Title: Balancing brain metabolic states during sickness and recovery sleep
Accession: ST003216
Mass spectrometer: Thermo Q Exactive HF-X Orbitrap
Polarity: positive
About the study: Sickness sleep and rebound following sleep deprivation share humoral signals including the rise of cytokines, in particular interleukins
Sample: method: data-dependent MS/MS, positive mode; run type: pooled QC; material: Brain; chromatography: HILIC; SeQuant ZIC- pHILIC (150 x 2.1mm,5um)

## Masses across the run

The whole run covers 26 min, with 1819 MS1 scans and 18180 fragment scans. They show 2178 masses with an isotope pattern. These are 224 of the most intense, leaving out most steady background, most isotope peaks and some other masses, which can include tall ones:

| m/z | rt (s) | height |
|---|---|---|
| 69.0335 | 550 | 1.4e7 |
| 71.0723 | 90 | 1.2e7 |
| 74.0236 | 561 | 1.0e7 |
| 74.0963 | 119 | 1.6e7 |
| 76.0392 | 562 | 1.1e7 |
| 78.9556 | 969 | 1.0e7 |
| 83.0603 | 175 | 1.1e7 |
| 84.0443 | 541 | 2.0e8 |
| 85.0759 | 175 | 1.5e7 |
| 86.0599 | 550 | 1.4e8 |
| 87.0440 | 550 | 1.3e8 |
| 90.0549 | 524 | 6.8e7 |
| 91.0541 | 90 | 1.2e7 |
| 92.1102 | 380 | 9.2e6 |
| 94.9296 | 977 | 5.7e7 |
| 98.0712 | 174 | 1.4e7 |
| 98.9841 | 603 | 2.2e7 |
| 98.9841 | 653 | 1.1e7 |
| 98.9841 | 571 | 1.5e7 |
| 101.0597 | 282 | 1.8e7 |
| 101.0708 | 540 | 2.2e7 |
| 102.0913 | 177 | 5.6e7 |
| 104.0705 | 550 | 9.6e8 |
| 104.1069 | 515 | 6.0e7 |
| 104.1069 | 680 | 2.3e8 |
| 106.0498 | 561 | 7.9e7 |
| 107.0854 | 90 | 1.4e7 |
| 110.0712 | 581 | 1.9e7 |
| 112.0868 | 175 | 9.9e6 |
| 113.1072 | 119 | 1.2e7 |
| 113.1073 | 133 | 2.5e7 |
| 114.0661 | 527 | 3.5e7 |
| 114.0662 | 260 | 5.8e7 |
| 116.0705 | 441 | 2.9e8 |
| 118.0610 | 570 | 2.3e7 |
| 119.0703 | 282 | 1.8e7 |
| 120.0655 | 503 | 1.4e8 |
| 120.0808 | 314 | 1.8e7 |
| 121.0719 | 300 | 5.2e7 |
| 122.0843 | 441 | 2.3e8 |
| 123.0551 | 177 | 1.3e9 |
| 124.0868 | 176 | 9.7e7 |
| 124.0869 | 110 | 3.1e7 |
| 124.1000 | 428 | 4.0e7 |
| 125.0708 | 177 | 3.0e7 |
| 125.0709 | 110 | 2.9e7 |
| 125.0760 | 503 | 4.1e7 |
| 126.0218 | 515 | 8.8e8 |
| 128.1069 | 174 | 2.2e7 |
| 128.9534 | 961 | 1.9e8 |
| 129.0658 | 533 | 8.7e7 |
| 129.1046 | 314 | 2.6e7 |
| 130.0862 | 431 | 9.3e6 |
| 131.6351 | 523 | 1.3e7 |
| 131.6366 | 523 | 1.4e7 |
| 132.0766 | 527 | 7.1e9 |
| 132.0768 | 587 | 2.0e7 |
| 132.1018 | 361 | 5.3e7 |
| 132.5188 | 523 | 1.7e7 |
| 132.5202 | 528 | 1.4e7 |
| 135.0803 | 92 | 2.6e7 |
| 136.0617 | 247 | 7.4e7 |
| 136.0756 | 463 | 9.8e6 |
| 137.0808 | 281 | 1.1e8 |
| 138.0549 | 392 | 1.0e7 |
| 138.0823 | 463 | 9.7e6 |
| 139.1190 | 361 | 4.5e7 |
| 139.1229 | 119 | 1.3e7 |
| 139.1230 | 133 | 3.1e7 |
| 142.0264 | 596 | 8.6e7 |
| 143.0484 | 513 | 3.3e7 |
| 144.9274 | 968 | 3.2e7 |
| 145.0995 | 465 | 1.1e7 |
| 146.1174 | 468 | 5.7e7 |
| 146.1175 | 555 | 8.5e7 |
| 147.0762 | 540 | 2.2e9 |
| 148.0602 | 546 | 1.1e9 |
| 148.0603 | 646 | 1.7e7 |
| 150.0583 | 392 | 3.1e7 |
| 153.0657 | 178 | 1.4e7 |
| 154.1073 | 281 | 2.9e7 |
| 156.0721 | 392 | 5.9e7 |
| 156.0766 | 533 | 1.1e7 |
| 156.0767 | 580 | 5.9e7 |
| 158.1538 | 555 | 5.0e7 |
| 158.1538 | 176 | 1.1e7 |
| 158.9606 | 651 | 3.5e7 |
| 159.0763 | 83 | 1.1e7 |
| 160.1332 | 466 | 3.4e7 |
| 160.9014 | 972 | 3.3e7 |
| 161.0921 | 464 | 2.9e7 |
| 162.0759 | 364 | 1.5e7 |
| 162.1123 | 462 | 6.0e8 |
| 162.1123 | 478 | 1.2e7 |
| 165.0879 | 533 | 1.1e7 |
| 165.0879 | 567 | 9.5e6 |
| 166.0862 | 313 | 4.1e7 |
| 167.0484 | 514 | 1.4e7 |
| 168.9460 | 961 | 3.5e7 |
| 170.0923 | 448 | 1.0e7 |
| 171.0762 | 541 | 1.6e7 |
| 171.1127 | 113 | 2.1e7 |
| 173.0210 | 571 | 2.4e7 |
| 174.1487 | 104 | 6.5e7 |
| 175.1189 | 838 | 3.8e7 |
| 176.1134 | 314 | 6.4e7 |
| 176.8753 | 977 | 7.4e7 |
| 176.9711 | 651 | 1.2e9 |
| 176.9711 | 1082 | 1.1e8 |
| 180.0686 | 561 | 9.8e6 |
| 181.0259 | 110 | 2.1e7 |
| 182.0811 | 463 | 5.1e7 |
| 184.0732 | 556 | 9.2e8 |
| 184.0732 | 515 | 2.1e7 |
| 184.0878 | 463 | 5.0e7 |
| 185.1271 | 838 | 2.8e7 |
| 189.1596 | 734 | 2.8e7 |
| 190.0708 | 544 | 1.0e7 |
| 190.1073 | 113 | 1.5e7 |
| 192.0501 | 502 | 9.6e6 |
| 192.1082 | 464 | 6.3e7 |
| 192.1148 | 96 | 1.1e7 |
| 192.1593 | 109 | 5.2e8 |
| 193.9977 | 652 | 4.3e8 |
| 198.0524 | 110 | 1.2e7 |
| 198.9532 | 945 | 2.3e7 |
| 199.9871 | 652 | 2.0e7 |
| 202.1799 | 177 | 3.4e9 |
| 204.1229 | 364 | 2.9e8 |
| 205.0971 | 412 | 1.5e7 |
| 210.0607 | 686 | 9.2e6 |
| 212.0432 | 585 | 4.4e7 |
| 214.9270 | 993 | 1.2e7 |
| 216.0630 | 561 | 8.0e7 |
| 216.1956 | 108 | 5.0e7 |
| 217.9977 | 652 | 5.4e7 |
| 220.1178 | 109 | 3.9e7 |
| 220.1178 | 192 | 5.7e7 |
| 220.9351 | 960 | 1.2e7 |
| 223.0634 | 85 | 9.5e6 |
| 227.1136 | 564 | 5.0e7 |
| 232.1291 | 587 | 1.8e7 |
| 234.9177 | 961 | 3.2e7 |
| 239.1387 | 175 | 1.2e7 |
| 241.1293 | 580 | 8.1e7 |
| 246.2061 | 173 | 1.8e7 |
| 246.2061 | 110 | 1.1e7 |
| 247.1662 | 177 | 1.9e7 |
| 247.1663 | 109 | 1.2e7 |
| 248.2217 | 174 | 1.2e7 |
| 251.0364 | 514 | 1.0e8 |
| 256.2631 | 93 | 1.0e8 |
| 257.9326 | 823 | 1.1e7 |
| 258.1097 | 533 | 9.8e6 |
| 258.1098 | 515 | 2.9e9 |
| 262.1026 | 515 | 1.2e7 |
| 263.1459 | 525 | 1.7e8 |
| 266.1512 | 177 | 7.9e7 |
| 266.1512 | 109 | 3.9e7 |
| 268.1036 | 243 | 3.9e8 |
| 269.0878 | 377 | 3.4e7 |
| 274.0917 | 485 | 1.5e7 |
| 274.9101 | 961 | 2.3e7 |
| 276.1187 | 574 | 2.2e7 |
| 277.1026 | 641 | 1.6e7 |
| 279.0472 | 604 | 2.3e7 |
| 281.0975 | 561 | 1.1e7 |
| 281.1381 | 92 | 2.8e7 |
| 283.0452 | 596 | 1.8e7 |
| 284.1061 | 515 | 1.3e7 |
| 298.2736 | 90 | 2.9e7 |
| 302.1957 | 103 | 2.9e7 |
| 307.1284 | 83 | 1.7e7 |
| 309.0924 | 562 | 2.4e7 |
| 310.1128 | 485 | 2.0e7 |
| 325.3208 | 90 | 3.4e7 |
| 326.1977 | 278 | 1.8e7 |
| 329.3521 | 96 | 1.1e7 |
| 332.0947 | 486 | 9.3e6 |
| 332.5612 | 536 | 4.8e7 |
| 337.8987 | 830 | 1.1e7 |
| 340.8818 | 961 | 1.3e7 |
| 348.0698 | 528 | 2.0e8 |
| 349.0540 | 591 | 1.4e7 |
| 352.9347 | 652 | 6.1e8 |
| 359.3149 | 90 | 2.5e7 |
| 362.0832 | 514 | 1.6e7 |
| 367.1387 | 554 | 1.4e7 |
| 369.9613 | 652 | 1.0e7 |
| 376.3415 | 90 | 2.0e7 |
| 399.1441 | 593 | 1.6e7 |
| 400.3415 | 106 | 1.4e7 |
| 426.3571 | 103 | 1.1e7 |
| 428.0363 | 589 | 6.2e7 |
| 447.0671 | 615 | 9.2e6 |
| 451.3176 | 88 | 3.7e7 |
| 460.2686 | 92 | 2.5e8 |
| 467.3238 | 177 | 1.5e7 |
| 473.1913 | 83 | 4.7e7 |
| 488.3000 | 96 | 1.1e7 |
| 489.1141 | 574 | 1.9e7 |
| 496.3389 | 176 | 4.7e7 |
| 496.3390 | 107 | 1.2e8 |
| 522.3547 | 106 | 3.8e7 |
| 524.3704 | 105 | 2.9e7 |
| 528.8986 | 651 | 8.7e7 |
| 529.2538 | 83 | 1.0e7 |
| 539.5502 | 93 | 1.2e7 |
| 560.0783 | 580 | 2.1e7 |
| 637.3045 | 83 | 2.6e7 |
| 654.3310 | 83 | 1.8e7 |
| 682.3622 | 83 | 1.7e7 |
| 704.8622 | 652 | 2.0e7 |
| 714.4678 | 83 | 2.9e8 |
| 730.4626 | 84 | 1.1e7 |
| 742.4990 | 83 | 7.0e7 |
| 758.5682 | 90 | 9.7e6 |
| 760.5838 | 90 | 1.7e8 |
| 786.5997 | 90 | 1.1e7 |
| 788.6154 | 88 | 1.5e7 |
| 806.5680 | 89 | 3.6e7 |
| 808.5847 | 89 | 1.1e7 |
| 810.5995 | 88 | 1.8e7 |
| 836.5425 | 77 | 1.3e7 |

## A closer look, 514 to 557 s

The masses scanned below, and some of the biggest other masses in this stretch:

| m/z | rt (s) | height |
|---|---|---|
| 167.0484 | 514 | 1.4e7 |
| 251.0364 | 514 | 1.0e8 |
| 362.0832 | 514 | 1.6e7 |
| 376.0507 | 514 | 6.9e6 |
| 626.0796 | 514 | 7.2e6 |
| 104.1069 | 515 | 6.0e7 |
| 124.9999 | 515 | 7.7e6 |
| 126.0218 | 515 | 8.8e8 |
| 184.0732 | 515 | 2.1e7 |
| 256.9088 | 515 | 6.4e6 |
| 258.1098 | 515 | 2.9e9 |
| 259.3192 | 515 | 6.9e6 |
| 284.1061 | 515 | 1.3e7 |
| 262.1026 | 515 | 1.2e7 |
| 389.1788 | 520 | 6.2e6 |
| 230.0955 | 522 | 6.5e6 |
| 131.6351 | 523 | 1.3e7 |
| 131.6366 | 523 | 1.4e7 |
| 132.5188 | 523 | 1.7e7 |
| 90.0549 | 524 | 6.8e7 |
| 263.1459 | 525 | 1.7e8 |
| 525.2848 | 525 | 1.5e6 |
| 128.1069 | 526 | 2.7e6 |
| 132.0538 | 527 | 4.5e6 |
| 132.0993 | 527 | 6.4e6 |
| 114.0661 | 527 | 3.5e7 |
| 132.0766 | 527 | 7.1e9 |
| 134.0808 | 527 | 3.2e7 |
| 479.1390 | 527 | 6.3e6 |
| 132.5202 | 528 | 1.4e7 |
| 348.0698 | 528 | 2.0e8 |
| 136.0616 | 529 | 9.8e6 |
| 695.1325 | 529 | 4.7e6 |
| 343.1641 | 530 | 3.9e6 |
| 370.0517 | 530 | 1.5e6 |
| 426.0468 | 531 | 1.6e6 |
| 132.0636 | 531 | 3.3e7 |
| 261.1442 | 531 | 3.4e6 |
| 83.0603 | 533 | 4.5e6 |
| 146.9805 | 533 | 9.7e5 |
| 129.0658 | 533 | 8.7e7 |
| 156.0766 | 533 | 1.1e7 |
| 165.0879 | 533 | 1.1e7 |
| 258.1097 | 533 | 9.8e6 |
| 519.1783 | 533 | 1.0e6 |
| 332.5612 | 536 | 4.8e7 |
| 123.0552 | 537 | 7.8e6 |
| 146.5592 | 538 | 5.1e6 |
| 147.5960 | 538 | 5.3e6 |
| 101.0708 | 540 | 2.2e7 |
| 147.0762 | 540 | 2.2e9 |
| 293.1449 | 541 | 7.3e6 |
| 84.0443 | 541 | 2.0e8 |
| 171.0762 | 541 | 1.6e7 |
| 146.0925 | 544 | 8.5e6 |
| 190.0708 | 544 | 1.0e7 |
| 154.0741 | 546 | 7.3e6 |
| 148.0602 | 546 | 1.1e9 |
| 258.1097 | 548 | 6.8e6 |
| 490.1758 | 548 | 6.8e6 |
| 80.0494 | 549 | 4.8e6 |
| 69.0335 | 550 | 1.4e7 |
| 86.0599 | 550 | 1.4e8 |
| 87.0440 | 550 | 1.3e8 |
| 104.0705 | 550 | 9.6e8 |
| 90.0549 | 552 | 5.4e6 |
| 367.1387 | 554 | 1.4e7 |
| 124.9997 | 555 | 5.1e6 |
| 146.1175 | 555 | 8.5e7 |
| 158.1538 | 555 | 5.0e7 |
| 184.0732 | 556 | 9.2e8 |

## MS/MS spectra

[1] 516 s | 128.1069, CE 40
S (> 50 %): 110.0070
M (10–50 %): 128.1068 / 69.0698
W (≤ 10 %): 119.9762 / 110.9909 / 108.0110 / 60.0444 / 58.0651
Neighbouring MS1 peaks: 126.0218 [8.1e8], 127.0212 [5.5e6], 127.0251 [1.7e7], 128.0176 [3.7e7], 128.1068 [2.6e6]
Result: Ion formula probably C7H14NO+. The spectrum may be mixed.

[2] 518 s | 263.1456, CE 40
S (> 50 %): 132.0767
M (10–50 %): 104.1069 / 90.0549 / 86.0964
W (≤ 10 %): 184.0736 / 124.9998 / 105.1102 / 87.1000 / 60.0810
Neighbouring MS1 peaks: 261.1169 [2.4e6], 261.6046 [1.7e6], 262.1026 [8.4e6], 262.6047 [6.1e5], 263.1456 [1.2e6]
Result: The ion is C8H19N6O4+.
Peak assignments: m/z 132.0767 C4H10N3O2+; m/z 104.1069 C5H14NO+; m/z 90.0549 C3H8NO2+; m/z 86.0964 C5H12N+

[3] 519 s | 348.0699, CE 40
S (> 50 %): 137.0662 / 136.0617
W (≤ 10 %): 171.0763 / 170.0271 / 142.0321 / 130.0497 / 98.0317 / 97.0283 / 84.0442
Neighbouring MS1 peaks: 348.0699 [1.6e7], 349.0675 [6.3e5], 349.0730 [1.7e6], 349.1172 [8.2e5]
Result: [M+H]+ of C10H14N5O7P; probably adenosine 5'-monophosphate, Nc1ncnc2c1ncn2C1OC(COP(=O)(O)O)C(O)C1O or a near isomer. Class: Purine nucleotides.
Structure candidates for C10H14N5O7P [M+H]+, most likely first: adenosine 5'-monophosphate, Nc1ncnc2c1ncn2C1OC(COP(=O)(O)O)C(O)C1O, p=0.26; 2'-Adenylic acid, Nc1ncnc2c1ncn2C1OC(CO)C(O)C1OP(=O)(O)O, p=0.08; 3'-AMP, Nc1ncnc2c1ncn2C1OC(CO)C(OP(=O)(O)O)C1O, p=0.04; Alpha-adenosine monophosphate, Nc1ncnc2ncn(C3OC(COP(=O)(O)O)C(O)C3O)c12, p=0.03; 7-(5-O-phosphono-ribofuranosyl)-7H-purin-2-amine, N=c1nc2ncn(C3OC(COP(=O)(O)O)C(O)C3O)c2c[nH]1, p=0.03; none of these, p=0.56
Peak assignments: m/z 171.0763 C7H11N2O3+; m/z 136.0617 C5H6N5+; m/z 97.0283 C5H5O2+; m/z 84.0442 C4H6NO+

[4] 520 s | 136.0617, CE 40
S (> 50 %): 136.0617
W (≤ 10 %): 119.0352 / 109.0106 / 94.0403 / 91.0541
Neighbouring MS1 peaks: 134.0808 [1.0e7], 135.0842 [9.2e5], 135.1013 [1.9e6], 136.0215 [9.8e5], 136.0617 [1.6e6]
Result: Elutes with scan 3, which has this ion among its fragments, so it may be a piece broken off in the ion source. Going by this scan only: The ion is C5H6N5+.
Peak assignments: m/z 136.0617 C5H6N5+ precursor; m/z 119.0352 C5H3N4+ loss of NH3; m/z 94.0403 C4H4N3+ loss of CH2N2

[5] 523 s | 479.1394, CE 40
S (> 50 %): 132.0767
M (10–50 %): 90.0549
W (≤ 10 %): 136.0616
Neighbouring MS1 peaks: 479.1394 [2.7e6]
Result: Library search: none. Formula: undetermined. Small ions: 90.0549 C3H8NO2+.

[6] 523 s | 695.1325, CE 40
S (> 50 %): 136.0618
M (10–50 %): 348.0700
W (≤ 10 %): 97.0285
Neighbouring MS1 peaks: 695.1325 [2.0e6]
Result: Comes out with scan 3, and together they fit one molecule, C10H14N5O7P, as [M+H]+ there and [2M+H]+ here. That would make the ion C20H29N10O14P2+.
Peak assignments: m/z 136.0618 C5H6N5+; m/z 97.0285 C5H5O2+

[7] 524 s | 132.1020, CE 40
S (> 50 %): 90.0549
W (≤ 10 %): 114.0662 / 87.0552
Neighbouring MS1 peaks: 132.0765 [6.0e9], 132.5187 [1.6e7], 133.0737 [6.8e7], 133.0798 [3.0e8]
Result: The ion is C6H14NO2+. Possibly formed in the source.
Peak assignments: m/z 90.0549 C3H8NO2+ loss of C3H6

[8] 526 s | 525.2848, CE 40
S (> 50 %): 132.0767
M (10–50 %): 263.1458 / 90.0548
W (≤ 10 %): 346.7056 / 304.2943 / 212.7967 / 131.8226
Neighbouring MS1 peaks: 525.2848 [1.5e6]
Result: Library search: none. Formula: undetermined. Small ions: 90.0548 C3H8NO2+.

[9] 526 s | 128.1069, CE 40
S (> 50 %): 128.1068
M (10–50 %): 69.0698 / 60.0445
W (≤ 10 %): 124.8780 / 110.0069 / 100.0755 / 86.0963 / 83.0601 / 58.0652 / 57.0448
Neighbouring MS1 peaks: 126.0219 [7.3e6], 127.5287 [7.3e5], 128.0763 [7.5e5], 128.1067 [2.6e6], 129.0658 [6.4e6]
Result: The ion is C7H14NO+.
Structure candidates for C7H13NO [M+H]+, most likely first: N-cyclopentylacetamide, CC(=O)NC1CCCC1, p=0.17; 2,4,4-trimethyl-5,6-dihydro-1,3-oxazine, CC1=NC(C)(C)CCO1, p=0.04; none of these, p=0.79
Peak assignments: m/z 128.1068 C7H14NO+ precursor; m/z 100.0755 C5H10NO+ loss of C2H4; m/z 86.0963 C5H12N+ loss of C2H2O; m/z 69.0698 C5H9+ loss of C2H5NO; m/z 60.0445 C2H6NO+ loss of C5H8; m/z 58.0652 C3H8N+ loss of C4H6O

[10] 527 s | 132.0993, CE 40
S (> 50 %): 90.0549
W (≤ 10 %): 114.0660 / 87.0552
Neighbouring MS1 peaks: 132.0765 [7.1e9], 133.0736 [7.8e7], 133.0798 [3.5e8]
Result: Likely formula C6H13NO2 ([M+H]+, ion C6H14NO2+). The spectrum may be mixed.
Peak assignments: m/z 90.0549 C3H8NO2+ loss of C3H6

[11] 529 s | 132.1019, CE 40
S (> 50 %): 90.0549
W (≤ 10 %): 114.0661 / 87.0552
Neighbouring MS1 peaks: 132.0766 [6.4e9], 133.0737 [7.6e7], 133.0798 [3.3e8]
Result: Likely formula C6H13NO2 ([M+H]+, ion C6H14NO2+).
Structure candidates for C6H13NO2 [M+H]+, most likely first: 2-(propan-2-ylamino)propanoic acid, CC(C)NC(C)C(=O)O, p=0.05; Leucine, CC(C)CC(N)C(=O)O, p=0.05; none of these, p=0.90
Peak assignments: m/z 90.0549 C3H8NO2+ loss of C3H6

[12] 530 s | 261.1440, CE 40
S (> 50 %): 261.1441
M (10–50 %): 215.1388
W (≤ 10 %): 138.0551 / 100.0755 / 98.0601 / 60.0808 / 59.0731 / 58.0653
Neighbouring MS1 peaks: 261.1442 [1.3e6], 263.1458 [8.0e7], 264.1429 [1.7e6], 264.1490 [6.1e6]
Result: Likely formula C11H20N2O5 ([M+H]+, ion C11H21N2O5+).
Peak assignments: m/z 261.1441 C11H21N2O5+ precursor; m/z 215.1388 C10H19N2O3+ loss of CH2O2; m/z 100.0755 C5H10NO+; m/z 60.0808 C3H10N+; m/z 58.0653 C3H8N+

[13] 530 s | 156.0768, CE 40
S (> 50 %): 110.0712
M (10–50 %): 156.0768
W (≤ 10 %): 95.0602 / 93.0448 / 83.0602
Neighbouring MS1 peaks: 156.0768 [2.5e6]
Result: histidine, C6H9N3O2, [M+H]+, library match (level 2). SMILES C(c1cnc[nH]1)C(N)C(=O)O.
Peak assignments: m/z 156.0768 C6H10N3O2+ precursor; m/z 110.0712 C5H8N3+ histidine immonium; m/z 95.0602 C5H7N2+ loss of CH3NO2; m/z 93.0448 C5H5N2+ loss of CH5NO2; m/z 83.0602 C4H7N2+ (*Cc1cnc[nH]1)

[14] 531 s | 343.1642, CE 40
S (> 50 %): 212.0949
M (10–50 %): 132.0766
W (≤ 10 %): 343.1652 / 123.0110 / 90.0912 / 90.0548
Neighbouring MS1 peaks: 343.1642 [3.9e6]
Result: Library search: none. Formula: undetermined. Small ions: 90.0912 C4H12NO+, 90.0548 C3H8NO2+.

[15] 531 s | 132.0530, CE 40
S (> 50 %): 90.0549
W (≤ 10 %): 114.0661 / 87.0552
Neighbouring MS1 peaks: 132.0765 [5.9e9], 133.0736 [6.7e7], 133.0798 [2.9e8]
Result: The ion is C5H7N3Na+. Another ion of the same compound would help confirm this. Some main peaks are unassigned, so the spectrum may be mixed. The spectrum may be mixed.

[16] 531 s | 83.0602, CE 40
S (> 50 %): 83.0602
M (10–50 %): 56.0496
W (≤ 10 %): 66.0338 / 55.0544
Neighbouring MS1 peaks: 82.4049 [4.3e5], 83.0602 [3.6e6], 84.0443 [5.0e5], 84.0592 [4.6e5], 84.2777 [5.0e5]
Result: Likely formula C4H6N2 ([M+H]+, ion C4H7N2+).
Structure candidates for C4H6N2 [M+H]+, most likely first: Fomepizole, Cc1cn[nH]c1, p=0.09; 4-methylimidazole, Cc1cnc[nH]1, p=0.05; N-methylpyrazole, Cn1cccn1, p=0.04; 5-methyl-1H-pyrazole, Cc1ccn[nH]1, p=0.03; 1-Methylimidazole, Cn1ccnc1, p=0.03; none of these, p=0.76
Peak assignments: m/z 83.0602 C4H7N2+ precursor; m/z 66.0338 C4H4N+ loss of NH3; m/z 56.0496 C3H6N+ loss of HCN

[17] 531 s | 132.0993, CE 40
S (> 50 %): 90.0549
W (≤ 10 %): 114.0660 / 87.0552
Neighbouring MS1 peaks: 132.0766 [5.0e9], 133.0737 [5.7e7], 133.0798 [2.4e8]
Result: Likely formula C6H13NO2 ([M+H]+, ion C6H14NO2+). The spectrum may be mixed.
Peak assignments: m/z 90.0549 C3H8NO2+ loss of C3H6

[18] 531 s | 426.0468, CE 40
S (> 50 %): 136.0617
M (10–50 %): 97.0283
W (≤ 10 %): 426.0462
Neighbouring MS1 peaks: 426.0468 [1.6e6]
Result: Likely formula C11H16N5O9PS ([M+H]+, ion C11H17N5O9PS+).
Structure candidates for C11H16N5O9PS [M+H]+, most likely first: Nc1ncnc2c1ncn2C1OC(COP(=O)(O)CS(=O)(=O)O)C(O)C1O, p=0.10; CS(=O)(=O)OP(=O)(O)OCC1OC(n2cnc3c(N)ncnc32)C(O)C1O (in silico), p=0.03; none of these, p=0.87
Peak assignments: m/z 426.0462 C11H17N5O9PS+ precursor; m/z 136.0617 C5H6N5+; m/z 97.0283 C5H5O2+

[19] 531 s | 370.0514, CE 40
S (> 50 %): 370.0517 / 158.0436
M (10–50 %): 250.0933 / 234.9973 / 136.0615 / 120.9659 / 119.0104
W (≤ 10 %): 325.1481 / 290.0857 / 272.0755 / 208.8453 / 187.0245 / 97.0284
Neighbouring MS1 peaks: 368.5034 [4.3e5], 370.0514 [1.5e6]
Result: This mass peaks at the same time as that of scan 3, and together they fit one molecule, C10H14N5O7P, as [M+H]+ there and [M+Na]+ here. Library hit: adenosine 5'-monophosphate; C10H14N5O7P; [M+Na]+; Nc1ncnc2c1ncn2C1OC(COP(=O)(O)O)C(O)C1O.
Peak assignments: m/z 370.0517 C10H14N5NaO7P+ precursor; m/z 234.9973 C5H9NaO7P+; m/z 158.0436 C5H5N5Na+; m/z 136.0615 C5H6N5+ protonated adenine; m/z 119.0104 C5H4NaO2+; m/z 97.0284 C5H5O2+

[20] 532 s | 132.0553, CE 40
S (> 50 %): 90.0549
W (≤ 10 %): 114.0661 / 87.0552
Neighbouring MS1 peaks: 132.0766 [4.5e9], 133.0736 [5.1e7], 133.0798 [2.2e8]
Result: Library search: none. Formula: undetermined. The spectrum may be mixed.

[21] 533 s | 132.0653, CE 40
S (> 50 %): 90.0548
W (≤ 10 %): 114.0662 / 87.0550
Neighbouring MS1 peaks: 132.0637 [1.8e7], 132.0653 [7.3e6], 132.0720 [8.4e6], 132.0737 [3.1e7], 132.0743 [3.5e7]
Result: Likely formula C5H9NO3 ([M+H]+, ion C5H10NO3+). Class: Carboxylic acids and derivatives.
Structure candidates for C5H9NO3 [M+H]+, most likely first: N-acetylalanine, CC(=O)NC(C)C(=O)O, p=0.28; none of these, p=0.72
Peak assignments: m/z 90.0548 C3H8NO2+ loss of C2H2O

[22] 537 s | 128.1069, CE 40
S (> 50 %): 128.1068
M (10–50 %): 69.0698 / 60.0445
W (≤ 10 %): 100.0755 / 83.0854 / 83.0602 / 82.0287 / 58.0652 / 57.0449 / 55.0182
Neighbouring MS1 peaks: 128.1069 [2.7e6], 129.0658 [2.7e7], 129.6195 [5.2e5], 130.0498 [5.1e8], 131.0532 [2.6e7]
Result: The ion is C7H14NO+.
Structure candidates for C7H13NO [M+H]+, most likely first: N-cyclopentylacetamide, CC(=O)NC1CCCC1, p=0.17; 2,4,4-trimethyl-5,6-dihydro-1,3-oxazine, CC1=NC(C)(C)CCO1, p=0.04; none of these, p=0.79
Peak assignments: m/z 128.1068 C7H14NO+ precursor; m/z 100.0755 C5H10NO+ loss of C2H4; m/z 69.0698 C5H9+ loss of C2H5NO; m/z 60.0445 C2H6NO+ loss of C5H8; m/z 58.0652 C3H8N+ loss of C4H6O

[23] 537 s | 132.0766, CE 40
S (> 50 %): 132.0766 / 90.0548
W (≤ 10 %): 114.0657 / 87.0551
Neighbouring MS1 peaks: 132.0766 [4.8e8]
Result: Likely Creatine, CN(CC(=O)O)C(=N)N (C4H9N3O2, [M+H]+). Class: Carboxylic acids and derivatives.
Structure candidates for C4H9N3O2 [M+H]+, most likely first: Creatine, CN(CC(=O)O)C(=N)N, p=0.86; none of these, p=0.14
Peak assignments: m/z 132.0766 C4H10N3O2+ precursor; m/z 90.0548 C3H8NO2+ loss of CH2N2; m/z 87.0551 C3H7N2O+ loss of CH3NO

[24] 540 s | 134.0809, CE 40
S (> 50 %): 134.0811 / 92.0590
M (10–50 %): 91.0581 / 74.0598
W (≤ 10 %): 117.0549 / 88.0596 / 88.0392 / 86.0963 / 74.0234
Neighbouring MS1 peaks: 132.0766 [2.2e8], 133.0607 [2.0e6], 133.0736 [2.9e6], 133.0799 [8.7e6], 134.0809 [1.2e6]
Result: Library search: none. Formula: undetermined. Precursor loses C2H4O2 to 74.0598. Small ions: 88.0392 C3H6NO2+, 86.0963 C5H12N+, 74.0598 C3H8NO+.

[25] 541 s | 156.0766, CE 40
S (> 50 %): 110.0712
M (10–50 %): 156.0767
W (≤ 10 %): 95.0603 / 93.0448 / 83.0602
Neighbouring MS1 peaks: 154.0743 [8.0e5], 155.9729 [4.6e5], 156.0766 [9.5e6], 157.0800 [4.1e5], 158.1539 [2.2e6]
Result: Putatively histidine (C6H9N3O2, [M+H]+): NC(Cc1cnc[nH]1)C(=O)O.
Peak assignments: m/z 156.0767 C6H10N3O2+ precursor; m/z 110.0712 C5H8N3+ histidine immonium; m/z 95.0603 C5H7N2+ loss of CH3NO2; m/z 93.0448 C5H5N2+ loss of CH5NO2; m/z 83.0602 C4H7N2+ (*Cc1cnc[nH]1)

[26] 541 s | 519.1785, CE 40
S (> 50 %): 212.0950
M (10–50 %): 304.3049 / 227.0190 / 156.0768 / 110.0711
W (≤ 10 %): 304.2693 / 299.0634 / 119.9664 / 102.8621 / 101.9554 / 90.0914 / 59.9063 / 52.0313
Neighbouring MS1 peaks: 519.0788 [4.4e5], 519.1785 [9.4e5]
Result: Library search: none. Formula: undetermined. Small ions: 156.0768 C6H10N3O2+, 110.0711 C5H8N3+, 90.0914 C4H12NO+. Often a marker: 110.0711 (histidine immonium); isomers are possible.

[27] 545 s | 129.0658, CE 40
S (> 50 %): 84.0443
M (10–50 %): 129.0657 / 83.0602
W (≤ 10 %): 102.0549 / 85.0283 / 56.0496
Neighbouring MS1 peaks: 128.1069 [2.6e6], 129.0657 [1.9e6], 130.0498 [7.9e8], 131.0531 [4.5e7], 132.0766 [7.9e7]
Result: The ion is C5H9N2O2+.
Peak assignments: m/z 129.0657 C5H9N2O2+ precursor; m/z 85.0283 C4H5O2+ loss of CH4N2; m/z 84.0443 C4H6NO+ loss of CH3NO; m/z 83.0602 C4H7N2+ loss of CH2O2

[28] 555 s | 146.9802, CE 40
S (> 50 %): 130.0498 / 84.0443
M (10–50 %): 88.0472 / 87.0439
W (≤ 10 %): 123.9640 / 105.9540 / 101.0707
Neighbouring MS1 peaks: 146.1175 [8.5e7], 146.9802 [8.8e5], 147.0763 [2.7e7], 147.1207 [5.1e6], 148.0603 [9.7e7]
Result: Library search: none. Formula: undetermined. The spectrum may be mixed.

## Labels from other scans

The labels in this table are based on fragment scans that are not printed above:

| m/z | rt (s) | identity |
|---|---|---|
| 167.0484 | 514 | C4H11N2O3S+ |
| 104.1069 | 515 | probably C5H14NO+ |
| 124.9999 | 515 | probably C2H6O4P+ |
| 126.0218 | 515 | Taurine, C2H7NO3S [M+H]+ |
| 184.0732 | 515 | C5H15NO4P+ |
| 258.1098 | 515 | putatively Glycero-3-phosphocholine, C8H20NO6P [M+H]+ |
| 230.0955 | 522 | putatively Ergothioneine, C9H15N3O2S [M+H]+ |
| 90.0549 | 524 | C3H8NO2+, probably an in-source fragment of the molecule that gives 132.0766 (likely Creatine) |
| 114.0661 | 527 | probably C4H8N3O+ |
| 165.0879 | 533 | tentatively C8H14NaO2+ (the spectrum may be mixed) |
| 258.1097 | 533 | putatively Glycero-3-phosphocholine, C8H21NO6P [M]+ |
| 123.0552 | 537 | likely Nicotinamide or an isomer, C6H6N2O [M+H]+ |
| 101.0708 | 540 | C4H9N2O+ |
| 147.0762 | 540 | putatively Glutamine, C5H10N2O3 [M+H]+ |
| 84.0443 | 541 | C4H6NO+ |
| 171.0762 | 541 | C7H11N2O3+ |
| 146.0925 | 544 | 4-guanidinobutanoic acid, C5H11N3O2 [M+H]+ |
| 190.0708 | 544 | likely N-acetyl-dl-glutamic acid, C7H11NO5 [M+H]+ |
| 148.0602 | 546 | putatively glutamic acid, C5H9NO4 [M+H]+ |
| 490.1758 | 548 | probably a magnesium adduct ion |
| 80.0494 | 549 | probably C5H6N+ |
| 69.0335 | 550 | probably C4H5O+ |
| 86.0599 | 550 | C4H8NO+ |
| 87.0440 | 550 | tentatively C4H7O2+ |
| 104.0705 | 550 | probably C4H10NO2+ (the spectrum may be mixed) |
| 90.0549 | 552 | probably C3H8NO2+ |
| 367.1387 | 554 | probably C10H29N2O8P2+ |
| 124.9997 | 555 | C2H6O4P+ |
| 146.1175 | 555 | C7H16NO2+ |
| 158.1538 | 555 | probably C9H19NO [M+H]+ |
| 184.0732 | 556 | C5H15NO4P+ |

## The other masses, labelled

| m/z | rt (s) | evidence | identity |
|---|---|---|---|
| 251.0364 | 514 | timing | probably [2M+H]+ of the molecule that gives 126.0218 (Taurine) |
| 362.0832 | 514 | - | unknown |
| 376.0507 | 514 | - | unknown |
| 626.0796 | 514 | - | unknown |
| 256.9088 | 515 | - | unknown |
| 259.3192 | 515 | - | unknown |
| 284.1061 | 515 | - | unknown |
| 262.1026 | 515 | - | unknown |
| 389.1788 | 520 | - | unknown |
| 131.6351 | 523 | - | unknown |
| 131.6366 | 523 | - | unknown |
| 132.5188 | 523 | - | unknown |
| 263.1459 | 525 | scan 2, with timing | probably [2M+H]+ of the molecule that gives 132.0766 (likely Creatine) |
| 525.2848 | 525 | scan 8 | unknown |
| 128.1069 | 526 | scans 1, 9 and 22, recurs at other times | tentatively C7H14NO+ (the spectrum may be mixed) (perhaps background, or a peak's tail) |
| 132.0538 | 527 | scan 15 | probably C5H7N3Na+ (the spectrum may be mixed) |
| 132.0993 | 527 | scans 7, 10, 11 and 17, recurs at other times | probably C6H13NO2 [M+H]+ (the spectrum may be mixed) (perhaps background, or a peak's tail) |
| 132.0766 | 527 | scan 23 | likely Creatine, C4H9N3O2 [M+H]+ |
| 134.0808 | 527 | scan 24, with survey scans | probably an isotope peak of 132.0766 |
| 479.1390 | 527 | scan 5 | unknown |
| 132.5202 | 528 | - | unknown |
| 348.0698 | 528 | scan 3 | likely adenosine 5'-monophosphate or an isomer, C10H14N5O7P [M+H]+ |
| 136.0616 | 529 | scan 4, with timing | C5H6N5+, probably an in-source fragment of the molecule that gives 348.0698 (likely adenosine 5'-monophosphate or an isomer) |
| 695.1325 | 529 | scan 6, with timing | probably [2M+H]+ of the molecule that gives 348.0698 (likely adenosine 5'-monophosphate or an isomer) |
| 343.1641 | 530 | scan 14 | unknown |
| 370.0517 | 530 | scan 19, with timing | probably [M+Na]+ of the molecule that gives 348.0698 (likely adenosine 5'-monophosphate or an isomer) |
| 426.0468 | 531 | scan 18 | probably C11H16N5O9PS [M+H]+ |
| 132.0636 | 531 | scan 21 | probably C5H9NO3 [M+H]+ |
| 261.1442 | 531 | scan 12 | probably C11H20N2O5 [M+H]+ |
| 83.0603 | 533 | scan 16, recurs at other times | probably C4H6N2 [M+H]+ (perhaps background, or a peak's tail) |
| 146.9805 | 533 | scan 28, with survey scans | probably an isotope peak of 144.9821 |
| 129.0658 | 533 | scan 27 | C5H9N2O2+ |
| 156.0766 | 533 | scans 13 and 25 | putatively histidine, C6H9N3O2 [M+H]+ |
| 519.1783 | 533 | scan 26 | unknown |
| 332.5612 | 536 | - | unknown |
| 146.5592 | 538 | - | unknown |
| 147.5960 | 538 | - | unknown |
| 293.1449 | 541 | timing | probably [2M+H]+ of the molecule that gives 147.0762 (putatively Glutamine) |
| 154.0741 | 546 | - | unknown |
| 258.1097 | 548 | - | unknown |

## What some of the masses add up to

- At 515 s, 2 masses probably come from one molecule, Taurine (C2H7NO3S): 126.0218 [M+H]+ and 251.0364 [2M+H]+.
- At 527 s, 3 masses probably come from one molecule, likely Creatine (C4H9N3O2): 132.0766 [M+H]+, 263.1459 [2M+H]+ and 90.0549 fragment.
- At 528 s, 4 masses probably come from one molecule, likely adenosine 5'-monophosphate or an isomer (C10H14N5O7P): 348.0698 [M+H]+, 370.0517 [M+Na]+, 695.1325 [2M+H]+ and 136.0616 fragment.
- At 540 s, 2 masses probably come from one molecule, putatively Glutamine (C5H10N2O3): 147.0762 [M+H]+ and 293.1449 [2M+H]+.